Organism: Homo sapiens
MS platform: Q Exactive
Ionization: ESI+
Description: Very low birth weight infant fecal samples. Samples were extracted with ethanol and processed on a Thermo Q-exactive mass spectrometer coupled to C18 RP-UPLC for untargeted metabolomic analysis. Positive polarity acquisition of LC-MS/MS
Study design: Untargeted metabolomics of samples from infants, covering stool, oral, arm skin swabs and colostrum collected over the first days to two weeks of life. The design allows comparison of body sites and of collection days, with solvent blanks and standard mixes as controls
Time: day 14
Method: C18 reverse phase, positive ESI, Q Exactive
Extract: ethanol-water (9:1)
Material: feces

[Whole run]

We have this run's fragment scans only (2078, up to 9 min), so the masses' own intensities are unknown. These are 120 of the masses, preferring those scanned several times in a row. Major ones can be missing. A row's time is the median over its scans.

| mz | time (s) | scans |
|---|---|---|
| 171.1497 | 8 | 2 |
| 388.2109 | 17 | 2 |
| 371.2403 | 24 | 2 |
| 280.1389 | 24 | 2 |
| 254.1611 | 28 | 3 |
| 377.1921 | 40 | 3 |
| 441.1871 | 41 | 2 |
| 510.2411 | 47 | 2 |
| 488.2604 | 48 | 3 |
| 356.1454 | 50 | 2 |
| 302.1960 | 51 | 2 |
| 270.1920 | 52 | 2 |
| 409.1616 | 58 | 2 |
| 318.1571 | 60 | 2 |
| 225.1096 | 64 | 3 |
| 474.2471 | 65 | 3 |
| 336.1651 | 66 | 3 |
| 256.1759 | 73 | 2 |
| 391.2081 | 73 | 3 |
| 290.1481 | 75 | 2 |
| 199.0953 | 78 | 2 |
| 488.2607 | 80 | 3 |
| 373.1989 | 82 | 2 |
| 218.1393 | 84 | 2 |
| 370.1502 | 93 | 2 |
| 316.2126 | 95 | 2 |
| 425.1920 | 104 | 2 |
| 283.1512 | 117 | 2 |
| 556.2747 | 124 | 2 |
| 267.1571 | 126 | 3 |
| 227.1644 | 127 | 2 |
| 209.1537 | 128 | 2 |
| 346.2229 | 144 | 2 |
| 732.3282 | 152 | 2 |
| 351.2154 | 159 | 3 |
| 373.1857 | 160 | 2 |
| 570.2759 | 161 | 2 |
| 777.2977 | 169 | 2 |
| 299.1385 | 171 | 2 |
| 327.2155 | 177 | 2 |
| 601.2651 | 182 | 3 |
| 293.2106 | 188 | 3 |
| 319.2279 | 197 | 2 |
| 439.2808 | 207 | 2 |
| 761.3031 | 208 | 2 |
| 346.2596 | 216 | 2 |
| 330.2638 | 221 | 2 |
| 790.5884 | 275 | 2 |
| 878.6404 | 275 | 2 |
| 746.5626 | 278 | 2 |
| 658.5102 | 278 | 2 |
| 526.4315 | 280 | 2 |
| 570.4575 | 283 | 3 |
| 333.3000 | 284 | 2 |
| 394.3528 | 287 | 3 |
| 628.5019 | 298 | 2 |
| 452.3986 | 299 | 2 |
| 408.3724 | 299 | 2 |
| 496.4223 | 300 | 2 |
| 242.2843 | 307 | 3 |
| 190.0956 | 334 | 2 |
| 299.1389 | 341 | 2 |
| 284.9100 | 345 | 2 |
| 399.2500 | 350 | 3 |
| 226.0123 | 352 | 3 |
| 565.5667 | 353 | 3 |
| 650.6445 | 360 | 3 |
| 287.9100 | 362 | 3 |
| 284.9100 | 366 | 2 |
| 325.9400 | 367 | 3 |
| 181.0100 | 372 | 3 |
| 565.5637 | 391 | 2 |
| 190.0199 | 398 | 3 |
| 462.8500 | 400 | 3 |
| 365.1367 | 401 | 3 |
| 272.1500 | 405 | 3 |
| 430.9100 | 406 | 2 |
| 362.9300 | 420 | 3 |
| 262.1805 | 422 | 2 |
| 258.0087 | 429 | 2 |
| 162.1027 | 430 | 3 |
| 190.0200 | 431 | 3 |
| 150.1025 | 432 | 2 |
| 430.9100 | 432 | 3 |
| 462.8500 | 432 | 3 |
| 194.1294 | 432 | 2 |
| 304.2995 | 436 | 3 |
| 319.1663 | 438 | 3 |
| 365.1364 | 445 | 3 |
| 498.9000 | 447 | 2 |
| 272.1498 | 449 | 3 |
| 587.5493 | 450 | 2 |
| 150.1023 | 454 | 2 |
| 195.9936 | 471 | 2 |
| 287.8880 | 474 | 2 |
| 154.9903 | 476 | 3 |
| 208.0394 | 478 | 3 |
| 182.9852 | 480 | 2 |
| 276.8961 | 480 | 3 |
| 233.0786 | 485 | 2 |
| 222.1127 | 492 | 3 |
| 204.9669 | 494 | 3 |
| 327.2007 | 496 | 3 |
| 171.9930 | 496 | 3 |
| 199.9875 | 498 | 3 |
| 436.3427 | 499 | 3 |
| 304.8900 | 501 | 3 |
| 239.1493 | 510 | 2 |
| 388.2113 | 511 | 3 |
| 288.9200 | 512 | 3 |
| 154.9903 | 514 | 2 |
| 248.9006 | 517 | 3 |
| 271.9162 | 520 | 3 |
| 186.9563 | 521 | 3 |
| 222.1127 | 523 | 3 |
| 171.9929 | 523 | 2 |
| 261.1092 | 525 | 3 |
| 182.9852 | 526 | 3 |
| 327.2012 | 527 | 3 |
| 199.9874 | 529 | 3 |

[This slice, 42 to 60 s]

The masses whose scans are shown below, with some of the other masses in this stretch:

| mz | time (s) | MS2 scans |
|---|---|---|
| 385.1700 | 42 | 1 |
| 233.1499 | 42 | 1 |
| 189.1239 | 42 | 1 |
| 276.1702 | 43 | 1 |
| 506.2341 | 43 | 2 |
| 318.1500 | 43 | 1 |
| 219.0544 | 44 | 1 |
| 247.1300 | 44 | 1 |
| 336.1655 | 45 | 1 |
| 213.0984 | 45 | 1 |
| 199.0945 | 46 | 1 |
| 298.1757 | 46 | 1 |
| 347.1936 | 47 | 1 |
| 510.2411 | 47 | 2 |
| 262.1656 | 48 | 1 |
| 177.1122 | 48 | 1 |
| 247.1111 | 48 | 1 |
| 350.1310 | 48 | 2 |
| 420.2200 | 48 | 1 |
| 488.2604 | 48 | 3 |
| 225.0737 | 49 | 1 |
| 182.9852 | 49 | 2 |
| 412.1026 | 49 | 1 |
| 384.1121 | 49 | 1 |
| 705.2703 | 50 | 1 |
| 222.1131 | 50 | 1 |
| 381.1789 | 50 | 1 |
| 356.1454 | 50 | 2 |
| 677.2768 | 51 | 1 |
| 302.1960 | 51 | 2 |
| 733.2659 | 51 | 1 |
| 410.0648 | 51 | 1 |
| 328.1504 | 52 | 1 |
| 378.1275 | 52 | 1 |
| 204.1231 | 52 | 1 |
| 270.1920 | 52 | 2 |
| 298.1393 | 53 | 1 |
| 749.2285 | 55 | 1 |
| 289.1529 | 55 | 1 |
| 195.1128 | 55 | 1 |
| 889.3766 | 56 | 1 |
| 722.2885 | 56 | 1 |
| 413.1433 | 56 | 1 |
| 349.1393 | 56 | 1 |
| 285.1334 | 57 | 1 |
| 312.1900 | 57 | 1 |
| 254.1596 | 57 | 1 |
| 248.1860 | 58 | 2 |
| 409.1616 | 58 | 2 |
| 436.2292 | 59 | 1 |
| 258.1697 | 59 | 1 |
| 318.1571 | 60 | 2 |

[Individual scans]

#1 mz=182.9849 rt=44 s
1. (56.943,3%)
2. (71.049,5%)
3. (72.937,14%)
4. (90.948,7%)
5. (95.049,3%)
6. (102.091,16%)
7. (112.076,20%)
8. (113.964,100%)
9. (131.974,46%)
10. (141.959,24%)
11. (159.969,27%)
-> Reads as inorganic or metal-containing ion.

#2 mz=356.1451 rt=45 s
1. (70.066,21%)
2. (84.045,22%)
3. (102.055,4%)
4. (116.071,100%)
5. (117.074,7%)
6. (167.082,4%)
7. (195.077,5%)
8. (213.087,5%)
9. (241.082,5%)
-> Likely formula C15H21N3O7 ([M+H]+, ion C15H22N3O7+).
Chance of each structure:
  0.18 Glu-Glu-Pro, NC(CCC(=O)O)C(=O)NC(CCC(=O)O)C(=O)N1CCCC1C(=O)O as [M+H-H2O]+
  0.13 O=C(O)CCC(NC(=O)C1CCC(=O)N1)C(=O)N1CCCC1C(=O)O as [M+H]+ (in silico)
  0.69 other
Peak assignments:
  70.066 = C4H8N+
  84.045 = C4H6NO+
  116.071 = C5H10NO2+
  195.077 = C9H11N2O3+
  213.087 = C9H13N2O4+
  241.082 = C10H13N2O5+

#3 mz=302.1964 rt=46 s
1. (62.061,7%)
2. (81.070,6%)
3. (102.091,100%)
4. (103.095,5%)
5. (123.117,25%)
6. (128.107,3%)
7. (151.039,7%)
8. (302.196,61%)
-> [M+H]+ of C15H27NO5; best candidate, uncertain: CC1(C)CC(OC(=O)CCC(=O)O)CC(C)(C)N1CCO.
Chance of each structure for C15H27NO5 [M+H]+:
  0.65 CC1(C)CC(OC(=O)CCC(=O)O)CC(C)(C)N1CCO
  0.05 CC1(C)CC(O)CC(C)(C)N1CCOC(=O)CCC(=O)O
  0.04 CCON1C(C)(C)CC(OC(=O)CCC(=O)O)CC1(C)C
  0.03 CC(O)N1C(C)(C)CC(OC(=O)CCC(=O)O)CC1(C)C
  0.23 other
Peak assignments:
  62.061 = C2H8NO+
  81.070 = C6H9+
  102.091 = C5H12NO+
  123.117 = C9H15+
  151.039 = C8H7O3+
  302.196 = C15H28NO5+ (precursor)

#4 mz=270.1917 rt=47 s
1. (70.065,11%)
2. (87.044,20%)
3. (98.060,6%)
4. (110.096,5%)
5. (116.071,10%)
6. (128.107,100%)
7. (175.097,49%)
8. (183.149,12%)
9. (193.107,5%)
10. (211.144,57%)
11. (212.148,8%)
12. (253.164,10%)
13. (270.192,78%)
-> By mass alone: 70.065 C4H8N+. Formula: undetermined. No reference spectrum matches.

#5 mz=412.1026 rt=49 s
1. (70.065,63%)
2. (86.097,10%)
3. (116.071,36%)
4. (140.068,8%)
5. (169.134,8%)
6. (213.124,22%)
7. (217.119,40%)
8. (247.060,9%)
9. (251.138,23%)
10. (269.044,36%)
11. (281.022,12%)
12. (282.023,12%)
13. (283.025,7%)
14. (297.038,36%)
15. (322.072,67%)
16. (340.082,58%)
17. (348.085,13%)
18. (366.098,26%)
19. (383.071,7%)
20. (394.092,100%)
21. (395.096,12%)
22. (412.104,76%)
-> Best ion formula, uncertain: C21H18NO8+.
Peak assignments:
  70.065 = C4H8N+
  116.071 = C5H10NO2+
  247.060 = C13H11O5+
  269.044 = C15H9O5+
  282.023 = C11H8NO8+
  297.038 = C16H9O6+
  322.072 = C18H12NO5+ (loss of C3H6O3)
  340.082 = C18H14NO6+ (loss of C3H4O2)
  348.085 = C20H14NO5+ (loss of CH2O2 + H2O)
  366.098 = C20H16NO6+ (loss of CH2O2)
  394.092 = C21H16NO7+ (loss of H2O)
  412.104 = C21H18NO8+ (precursor)

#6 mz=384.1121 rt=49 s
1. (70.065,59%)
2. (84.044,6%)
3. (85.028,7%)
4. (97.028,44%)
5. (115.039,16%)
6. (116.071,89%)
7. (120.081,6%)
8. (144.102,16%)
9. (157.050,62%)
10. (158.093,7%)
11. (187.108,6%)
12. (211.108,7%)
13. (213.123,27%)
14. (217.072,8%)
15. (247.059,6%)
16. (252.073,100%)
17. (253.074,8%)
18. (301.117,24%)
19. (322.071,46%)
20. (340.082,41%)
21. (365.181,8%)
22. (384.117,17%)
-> By mass alone: 120.081 C8H10N+, 116.071 C5H10NO2+, 115.039 C5H7O3+, 85.028 C4H5O2+, 84.044 C4H6NO+, 70.065 C4H8N+. Formula: undetermined. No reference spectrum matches.

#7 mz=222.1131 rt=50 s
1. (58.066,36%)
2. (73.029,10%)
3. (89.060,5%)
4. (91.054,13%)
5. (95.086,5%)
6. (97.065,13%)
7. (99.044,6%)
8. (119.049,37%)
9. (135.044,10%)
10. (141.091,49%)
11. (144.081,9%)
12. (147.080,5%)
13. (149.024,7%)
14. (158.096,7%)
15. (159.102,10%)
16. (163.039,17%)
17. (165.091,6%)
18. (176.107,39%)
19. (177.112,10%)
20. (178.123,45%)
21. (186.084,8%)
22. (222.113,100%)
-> Likely formula C12H15NO3 ([M+H]+, ion C12H16NO3+).
Peak assignments:
  58.066 = C3H8N+
  73.029 = C3H5O2+
  91.054 = C7H7+
  95.086 = C7H11+
  97.065 = C6H9O+
  99.044 = C5H7O2+
  119.049 = C8H7O+
  135.044 = C8H7O2+ (loss of C4H9NO)
  141.091 = C8H13O2+ (loss of C4H3NO)
  144.081 = C10H10N+ (loss of C2H6O3)
  147.080 = C10H11O+ (loss of C2H5NO2)
  149.024 = C8H5O3+ (loss of C4H11N)
  158.096 = C11H12N+ (loss of CH2O2 + H2O)
  163.039 = C9H7O3+ (loss of C3H9N)
  165.091 = C10H13O2+ (loss of C2H3NO)
  176.107 = C11H14NO+ (loss of CH2O2)
  178.123 = C11H16NO+ (loss of CO2)
  222.113 = C12H16NO3+ (precursor)

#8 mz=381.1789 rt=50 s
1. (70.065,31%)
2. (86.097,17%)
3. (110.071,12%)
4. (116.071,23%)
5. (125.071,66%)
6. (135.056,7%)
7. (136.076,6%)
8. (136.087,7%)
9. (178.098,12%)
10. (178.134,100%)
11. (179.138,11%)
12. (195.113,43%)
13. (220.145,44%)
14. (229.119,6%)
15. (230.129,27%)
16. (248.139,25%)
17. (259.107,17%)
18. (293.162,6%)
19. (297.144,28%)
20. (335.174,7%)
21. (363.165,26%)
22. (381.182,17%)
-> By mass alone: 136.087 C7H10N3+, 116.071 C5H10NO2+, 86.097 C5H12N+, 70.065 C4H8N+. Candidate ion formulas, none certain: C17H25N4O6+ 0.12. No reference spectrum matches.

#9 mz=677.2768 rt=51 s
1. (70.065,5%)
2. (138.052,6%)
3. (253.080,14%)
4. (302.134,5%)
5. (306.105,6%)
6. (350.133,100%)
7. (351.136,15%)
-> Likely formula C14H21N3O6 ([2M+Na]+, ion C28H42N6NaO12+). This ion alone may not settle the call.
Peak assignments:
  70.065 = C4H8N+
  138.052 = C5H9NNaO2+

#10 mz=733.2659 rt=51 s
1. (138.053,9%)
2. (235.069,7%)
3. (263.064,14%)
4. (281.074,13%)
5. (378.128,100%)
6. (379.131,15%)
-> Appears at about the same time as scan 2, and together they fit one molecule, C15H21N3O7, as [M+H]+ there and [2M+Na]+ here. So this ion is probably C30H42N6NaO14+.
Peak assignments:
  138.053 = C5H9NNaO2+

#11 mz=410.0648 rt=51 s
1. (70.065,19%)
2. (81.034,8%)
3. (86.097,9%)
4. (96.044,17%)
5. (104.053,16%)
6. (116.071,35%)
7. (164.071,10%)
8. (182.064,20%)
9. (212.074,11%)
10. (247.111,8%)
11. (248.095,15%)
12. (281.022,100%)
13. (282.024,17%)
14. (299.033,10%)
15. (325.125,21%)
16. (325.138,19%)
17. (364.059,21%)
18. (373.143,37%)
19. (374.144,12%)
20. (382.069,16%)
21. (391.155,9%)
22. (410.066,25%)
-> Precursor loses CO to 382.069, CH2O2 to 364.059, C5H7NO3 to 281.022. By mass alone: 116.071 C5H10NO2+, 86.097 C5H12N+, 81.034 C5H5O+, 70.065 C4H8N+. Formula: undetermined. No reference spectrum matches.

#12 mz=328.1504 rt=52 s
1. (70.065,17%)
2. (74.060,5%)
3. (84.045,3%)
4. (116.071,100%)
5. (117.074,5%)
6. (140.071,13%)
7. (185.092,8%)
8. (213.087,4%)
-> Comes out with scan 9, and the two masses fit one molecule, C14H21N3O6, as [2M+Na]+ there and [M+H]+ here. The ion is then C14H22N3O6+.
Chance of each structure:
  0.16 CC(O)C(NC(=O)C1CCC(=O)N1)C(=O)N1CCCC1C(=O)O as [M+H]+ (in silico)
  0.05 Glu-Thr-Pro, CC(O)C(NC(=O)C(N)CCC(=O)O)C(=O)N1CCCC1C(=O)O as [M+H-H2O]+
  0.79 other
Peak assignments:
  70.065 = C4H8N+
  74.060 = C3H8NO+
  116.071 = C5H10NO2+
  140.071 = C7H10NO2+
  185.092 = C8H13N2O3+

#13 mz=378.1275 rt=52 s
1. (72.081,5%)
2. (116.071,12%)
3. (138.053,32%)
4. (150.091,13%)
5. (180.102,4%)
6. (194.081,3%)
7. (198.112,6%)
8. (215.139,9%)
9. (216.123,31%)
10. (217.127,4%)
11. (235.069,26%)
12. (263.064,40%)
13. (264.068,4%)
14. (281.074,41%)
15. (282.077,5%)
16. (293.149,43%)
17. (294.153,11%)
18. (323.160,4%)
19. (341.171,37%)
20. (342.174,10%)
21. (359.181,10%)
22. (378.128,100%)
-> Elutes with scan 2, and together they fit one molecule, C15H21N3O7, as [M+H]+ there and [M+Na]+ here. The ion is then C15H21N3NaO7+.
Chance of each structure for C15H21N3O7 [M+Na]+:
  0.19 O=C(O)CCC(NC(=O)C1CCC(=O)N1)C(=O)N1CCCC1C(=O)O (in silico)
  0.81 other
Peak assignments:
  72.081 = C4H10N+
  116.071 = C5H10NO2+
  138.053 = C5H9NNaO2+
  150.091 = C9H12NO+
  180.102 = C10H14NO2+
  194.081 = C10H12NO3+
  198.112 = C10H16NO3+
  216.123 = C10H18NO4+
  235.069 = C9H12N2NaO4+
  263.064 = C10H12N2NaO5+
  281.074 = C10H14N2NaO6+ (loss of C5H7NO)
  378.128 = C15H21N3NaO7+ (precursor)

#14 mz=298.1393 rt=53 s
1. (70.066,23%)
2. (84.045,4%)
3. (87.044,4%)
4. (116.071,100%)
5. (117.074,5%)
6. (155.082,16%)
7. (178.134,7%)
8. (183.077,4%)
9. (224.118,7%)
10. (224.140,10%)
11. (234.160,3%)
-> Likely formula C13H19N3O5 ([M+H]+, ion C13H20N3O5+).
Chance of each structure for C13H19N3O5 [M+H]+:
  0.22 CC(NC(=O)C1CCC(=O)N1)C(=O)N1CCCC1C(=O)O (in silico)
  0.78 other
Peak assignments:
  70.066 = C4H8N+
  84.045 = C4H6NO+
  87.044 = C4H7O2+
  116.071 = C5H10NO2+
  155.082 = C7H11N2O2+
  178.134 = C10H16N3+
  183.077 = C8H11N2O3+
  224.140 = C11H18N3O2+ (loss of C2H2O3)

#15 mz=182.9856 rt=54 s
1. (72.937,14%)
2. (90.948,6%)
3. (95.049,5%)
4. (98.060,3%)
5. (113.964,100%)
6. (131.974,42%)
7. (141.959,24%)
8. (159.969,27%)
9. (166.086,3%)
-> Reads as inorganic or metal-containing ion.

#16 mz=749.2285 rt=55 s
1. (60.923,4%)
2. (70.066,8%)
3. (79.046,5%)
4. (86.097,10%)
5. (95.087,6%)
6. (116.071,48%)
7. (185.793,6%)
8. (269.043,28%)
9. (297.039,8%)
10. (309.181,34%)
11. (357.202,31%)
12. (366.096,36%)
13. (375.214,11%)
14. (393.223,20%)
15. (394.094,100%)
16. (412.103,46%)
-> By mass alone: 116.071 C5H10NO2+, 86.097 C5H12N+, 70.066 C4H8N+. Formula: undetermined. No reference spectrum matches.

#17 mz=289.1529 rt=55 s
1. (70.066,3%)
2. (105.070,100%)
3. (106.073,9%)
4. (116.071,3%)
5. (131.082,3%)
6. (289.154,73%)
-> The ion is C16H21N2O3+.
Peak assignments:
  105.070 = C8H9+
  289.154 = C16H21N2O3+ (precursor)

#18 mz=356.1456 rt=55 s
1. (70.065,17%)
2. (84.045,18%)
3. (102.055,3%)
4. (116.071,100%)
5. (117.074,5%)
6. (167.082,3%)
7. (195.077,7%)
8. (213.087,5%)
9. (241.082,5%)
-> Likely formula C15H21N3O7 ([M+H]+, ion C15H22N3O7+).
Chance of each structure:
  0.18 Glu-Glu-Pro, NC(CCC(=O)O)C(=O)NC(CCC(=O)O)C(=O)N1CCCC1C(=O)O as [M+H-H2O]+
  0.13 O=C(O)CCC(NC(=O)C1CCC(=O)N1)C(=O)N1CCCC1C(=O)O as [M+H]+ (in silico)
  0.69 other
Peak assignments:
  70.065 = C4H8N+
  84.045 = C4H6NO+
  116.071 = C5H10NO2+
  195.077 = C9H11N2O3+
  213.087 = C9H13N2O4+
  241.082 = C10H13N2O5+

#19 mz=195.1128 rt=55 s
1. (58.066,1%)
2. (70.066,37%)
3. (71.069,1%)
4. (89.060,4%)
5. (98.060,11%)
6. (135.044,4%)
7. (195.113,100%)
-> Tentatively O=C1C2CCCN2C(=O)C2CCCN12 or a related isomer (C10H14N2O2, [M+H]+).
Peak assignments:
  70.066 = C4H8N+
  98.060 = C5H8NO+ (loss of C5H7NO)
  135.044 = C8H7O2+ (loss of C2H8N2)
  195.113 = C10H15N2O2+ (precursor)

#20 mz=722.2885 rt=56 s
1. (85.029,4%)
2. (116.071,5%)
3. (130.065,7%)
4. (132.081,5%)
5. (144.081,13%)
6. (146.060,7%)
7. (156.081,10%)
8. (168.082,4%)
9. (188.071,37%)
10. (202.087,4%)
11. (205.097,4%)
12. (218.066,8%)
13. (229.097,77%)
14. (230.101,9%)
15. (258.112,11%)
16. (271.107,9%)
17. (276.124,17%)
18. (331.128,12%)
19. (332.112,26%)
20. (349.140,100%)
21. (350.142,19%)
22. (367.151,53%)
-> By mass alone: 156.081 C11H10N+, 144.081 C10H10N+, 130.065 C9H8N+. Formula: undetermined. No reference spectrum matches.

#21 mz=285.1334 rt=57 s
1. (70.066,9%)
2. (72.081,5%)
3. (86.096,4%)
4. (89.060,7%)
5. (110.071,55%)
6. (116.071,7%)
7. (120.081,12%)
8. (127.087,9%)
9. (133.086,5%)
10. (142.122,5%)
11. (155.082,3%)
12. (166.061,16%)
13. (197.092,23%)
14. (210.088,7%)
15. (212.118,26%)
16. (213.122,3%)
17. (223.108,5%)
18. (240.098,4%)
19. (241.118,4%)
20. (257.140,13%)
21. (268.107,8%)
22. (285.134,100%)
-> Likely formula C15H16N4O2 ([M+H]+, ion C15H17N4O2+). Class: Carboxylic acids and derivatives.
Chance of each structure:
  0.47 CYCLO(-HIS-PHE), O=C1NC(Cc2cnc[nH]2)C(=O)NC1Cc1ccccc1 as [M+H]+
  0.04 Phe-his, NC(Cc1ccccc1)C(=O)NC(Cc1cnc[nH]1)C(=O)O as [M+H-H2O]+
  0.49 other
Peak assignments:
  70.066 = C4H8N+
  72.081 = C4H10N+
  86.096 = C5H12N+
  110.071 = C5H8N3+
  116.071 = C5H10NO2+
  120.081 = C8H10N+
  127.087 = C6H11N2O+
  155.082 = C7H11N2O2+
  166.061 = C7H8N3O2+
  212.118 = C13H14N3+ (loss of C2H3NO2)
  257.140 = C14H17N4O+ (loss of CO)
  268.107 = C15H14N3O2+ (loss of NH3)
  285.134 = C15H17N4O2+ (precursor)

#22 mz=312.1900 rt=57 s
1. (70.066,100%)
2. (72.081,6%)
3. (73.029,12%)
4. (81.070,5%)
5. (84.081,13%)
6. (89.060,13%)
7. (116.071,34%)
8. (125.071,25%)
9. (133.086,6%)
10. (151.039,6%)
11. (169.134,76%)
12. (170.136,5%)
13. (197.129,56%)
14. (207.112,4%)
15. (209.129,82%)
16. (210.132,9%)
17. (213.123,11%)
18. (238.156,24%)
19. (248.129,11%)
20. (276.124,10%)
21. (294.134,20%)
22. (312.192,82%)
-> Likely formula C15H25N3O4 ([M+H]+, ion C15H26N3O4+). This scan alone may not settle the call.
Chance of each structure for C15H25N3O4 [M+H]+:
  0.45 Pro-Val-Pro, CC(C)C(NC(=O)C1CCCN1)C(=O)N1CCCC1C(=O)O
  0.05 Val-pro-pro, CC(C)C(N)C(=O)N1CCCC1C(=O)N1CCCC1C(=O)O
  0.50 other
Peak assignments:
  70.066 = C4H8N+
  72.081 = C4H10N+
  73.029 = C3H5O2+
  81.070 = C6H9+
  84.081 = C5H10N+
  116.071 = C5H10NO2+
  125.071 = C6H9N2O+
  151.039 = C8H7O3+
  169.134 = C9H17N2O+
  197.129 = C10H17N2O2+
  209.129 = C11H17N2O2+
  213.123 = C10H17N2O3+ (loss of C5H9NO)
  238.156 = C12H20N3O2+ (loss of C3H6O2)
  248.129 = C14H18NO3+
  312.192 = C15H26N3O4+ (precursor)

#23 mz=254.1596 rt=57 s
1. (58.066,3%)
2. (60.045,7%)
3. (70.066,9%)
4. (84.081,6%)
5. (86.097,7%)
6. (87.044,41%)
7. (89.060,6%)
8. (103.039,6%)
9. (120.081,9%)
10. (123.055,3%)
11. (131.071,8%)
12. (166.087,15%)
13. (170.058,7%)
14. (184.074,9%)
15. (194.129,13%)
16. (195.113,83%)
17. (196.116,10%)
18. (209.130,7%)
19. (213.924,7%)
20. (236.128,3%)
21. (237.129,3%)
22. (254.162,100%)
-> Best ion formula, uncertain: C11H20N5O2+. The call may need more than this one scan.
Chance of each structure for C11H19N5O2 [M+H]+:
  0.35 Verpacamide A, NC(N)=NCCCC1NC(=O)C2CCCN2C1=O
  0.65 other
Peak assignments:
  60.045 = C2H6NO+
  70.066 = C4H8N+
  84.081 = C5H10N+
  86.097 = C5H12N+
  87.044 = C4H7O2+
  120.081 = C8H10N+
  123.055 = C6H7N2O+
  166.087 = C9H12NO2+ (loss of C2H8N4)
  194.129 = C10H16N3O+ (loss of CH4N2O)
  195.113 = C10H15N2O2+ (loss of CH5N3)
  254.162 = C11H20N5O2+ (precursor)

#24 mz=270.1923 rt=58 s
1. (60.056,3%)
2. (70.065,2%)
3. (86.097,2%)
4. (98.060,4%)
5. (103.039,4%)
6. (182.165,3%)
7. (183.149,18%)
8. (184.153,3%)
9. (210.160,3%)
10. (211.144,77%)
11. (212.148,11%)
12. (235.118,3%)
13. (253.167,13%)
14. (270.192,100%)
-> Tentatively cyclo(L-Leu-Arg), CC(C)CC1NC(=O)C(CCCNC(=N)N)NC1=O or a related isomer (C12H23N5O2, [M+H]+). Class: Carboxylic acids and derivatives.
Chance of each structure for C12H23N5O2 [M+H]+:
  0.36 cyclo(L-Leu-Arg), CC(C)CC1NC(=O)C(CCCNC(=N)N)NC1=O
  0.08 CCC(C)C1NC(=O)C(CCCNC(=N)N)NC1=O (in silico)
  0.56 other
Peak assignments:
  98.060 = C5H8NO+
  183.149 = C10H19N2O+ (loss of C2H5N3O)
  210.160 = C11H20N3O+ (loss of CH4N2O)
  211.144 = C11H19N2O2+ (loss of CH5N3)
  253.167 = C12H21N4O2+ (loss of NH3)
  270.192 = C12H24N5O2+ (precursor)

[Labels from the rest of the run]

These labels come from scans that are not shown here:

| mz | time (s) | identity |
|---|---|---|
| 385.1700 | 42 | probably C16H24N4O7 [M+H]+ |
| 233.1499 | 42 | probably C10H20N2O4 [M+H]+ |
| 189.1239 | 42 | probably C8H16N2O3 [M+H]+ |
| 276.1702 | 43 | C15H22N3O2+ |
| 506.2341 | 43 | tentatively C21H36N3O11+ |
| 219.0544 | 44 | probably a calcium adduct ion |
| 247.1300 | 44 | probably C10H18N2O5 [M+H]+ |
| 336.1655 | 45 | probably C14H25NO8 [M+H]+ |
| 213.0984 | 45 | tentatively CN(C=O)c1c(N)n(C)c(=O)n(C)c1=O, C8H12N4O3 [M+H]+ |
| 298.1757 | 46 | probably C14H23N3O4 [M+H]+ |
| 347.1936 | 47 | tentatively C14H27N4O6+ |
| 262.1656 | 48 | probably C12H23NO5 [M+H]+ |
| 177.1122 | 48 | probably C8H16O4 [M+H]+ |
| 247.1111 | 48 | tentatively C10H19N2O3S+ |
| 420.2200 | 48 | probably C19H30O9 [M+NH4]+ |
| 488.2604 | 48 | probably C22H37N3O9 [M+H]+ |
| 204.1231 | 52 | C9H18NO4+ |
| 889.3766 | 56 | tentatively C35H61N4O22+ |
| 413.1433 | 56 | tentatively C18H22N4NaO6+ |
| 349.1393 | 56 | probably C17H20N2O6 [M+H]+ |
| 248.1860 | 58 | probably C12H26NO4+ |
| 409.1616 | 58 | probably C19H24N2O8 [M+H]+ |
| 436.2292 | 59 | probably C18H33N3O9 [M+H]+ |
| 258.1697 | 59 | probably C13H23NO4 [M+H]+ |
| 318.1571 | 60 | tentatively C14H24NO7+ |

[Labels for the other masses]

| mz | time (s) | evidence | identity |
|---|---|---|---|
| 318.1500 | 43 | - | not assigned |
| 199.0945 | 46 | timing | probably [M+Na]+ of the molecule that gives 177.1122 (C8H16O4) |
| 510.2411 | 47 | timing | probably [M+Na]+ of the molecule that gives 488.2604 (C22H37N3O9) |
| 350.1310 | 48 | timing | probably [M+Na]+ of the molecule that gives 328.1504 (C14H21N3O6) |
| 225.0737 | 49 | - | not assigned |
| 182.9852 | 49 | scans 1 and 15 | probably an inorganic or metal-containing ion |
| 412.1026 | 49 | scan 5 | tentatively C21H18NO8+ |
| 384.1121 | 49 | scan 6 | not assigned |
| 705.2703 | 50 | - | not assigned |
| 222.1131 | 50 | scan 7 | probably C12H15NO3 [M+H]+ |
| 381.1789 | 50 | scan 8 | not assigned |
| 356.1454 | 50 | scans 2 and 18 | probably C15H21N3O7 [M+H]+ |
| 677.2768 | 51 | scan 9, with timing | probably [2M+Na]+ of the molecule that gives 328.1504 (C14H21N3O6) |
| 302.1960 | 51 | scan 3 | tentatively CC1(C)CC(OC(=O)CCC(=O)O)CC(C)(C)N1CCO, C15H27NO5 [M+H]+, usually a lab contaminant |
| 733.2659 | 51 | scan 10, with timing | probably [2M+Na]+ of the molecule that gives 356.1454 (C15H21N3O7) |
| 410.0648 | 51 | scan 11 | not assigned |
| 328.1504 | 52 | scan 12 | probably C14H21N3O6 [M+H]+ |
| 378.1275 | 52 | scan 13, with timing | probably [M+Na]+ of the molecule that gives 356.1454 (C15H21N3O7) |
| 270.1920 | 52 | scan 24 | tentatively cyclo(L-Leu-Arg) or an isomer, C12H23N5O2 [M+H]+ |
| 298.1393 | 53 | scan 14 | probably C13H19N3O5 [M+H]+ |
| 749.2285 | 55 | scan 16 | not assigned |
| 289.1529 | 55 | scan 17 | C16H21N2O3+ |
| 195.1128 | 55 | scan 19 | tentatively O=C1C2CCCN2C(=O)C2CCCN12 or an isomer, C10H14N2O2 [M+H]+ |
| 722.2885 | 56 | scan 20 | not assigned |
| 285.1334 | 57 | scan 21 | probably C15H16N4O2 [M+H]+ |
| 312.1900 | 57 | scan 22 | probably C15H25N3O4 [M+H]+ |
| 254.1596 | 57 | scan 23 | tentatively C11H20N5O2+ |

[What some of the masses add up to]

- At 48 s, 2 masses probably come from one molecule, C8H16O4: 177.1122 [M+H]+ and 199.0945 [M+Na]+.
- At 48 s, 2 masses probably come from one molecule, C22H37N3O9: 488.2604 [M+H]+ and 510.2411 [M+Na]+.
- At 50 s, 3 masses probably come from one molecule, C15H21N3O7: 356.1454 [M+H]+, 378.1275 [M+Na]+ and 733.2659 [2M+Na]+.
- At 52 s, 3 masses probably come from one molecule, C14H21N3O6: 328.1504 [M+H]+, 350.1310 [M+Na]+ and 677.2768 [2M+Na]+.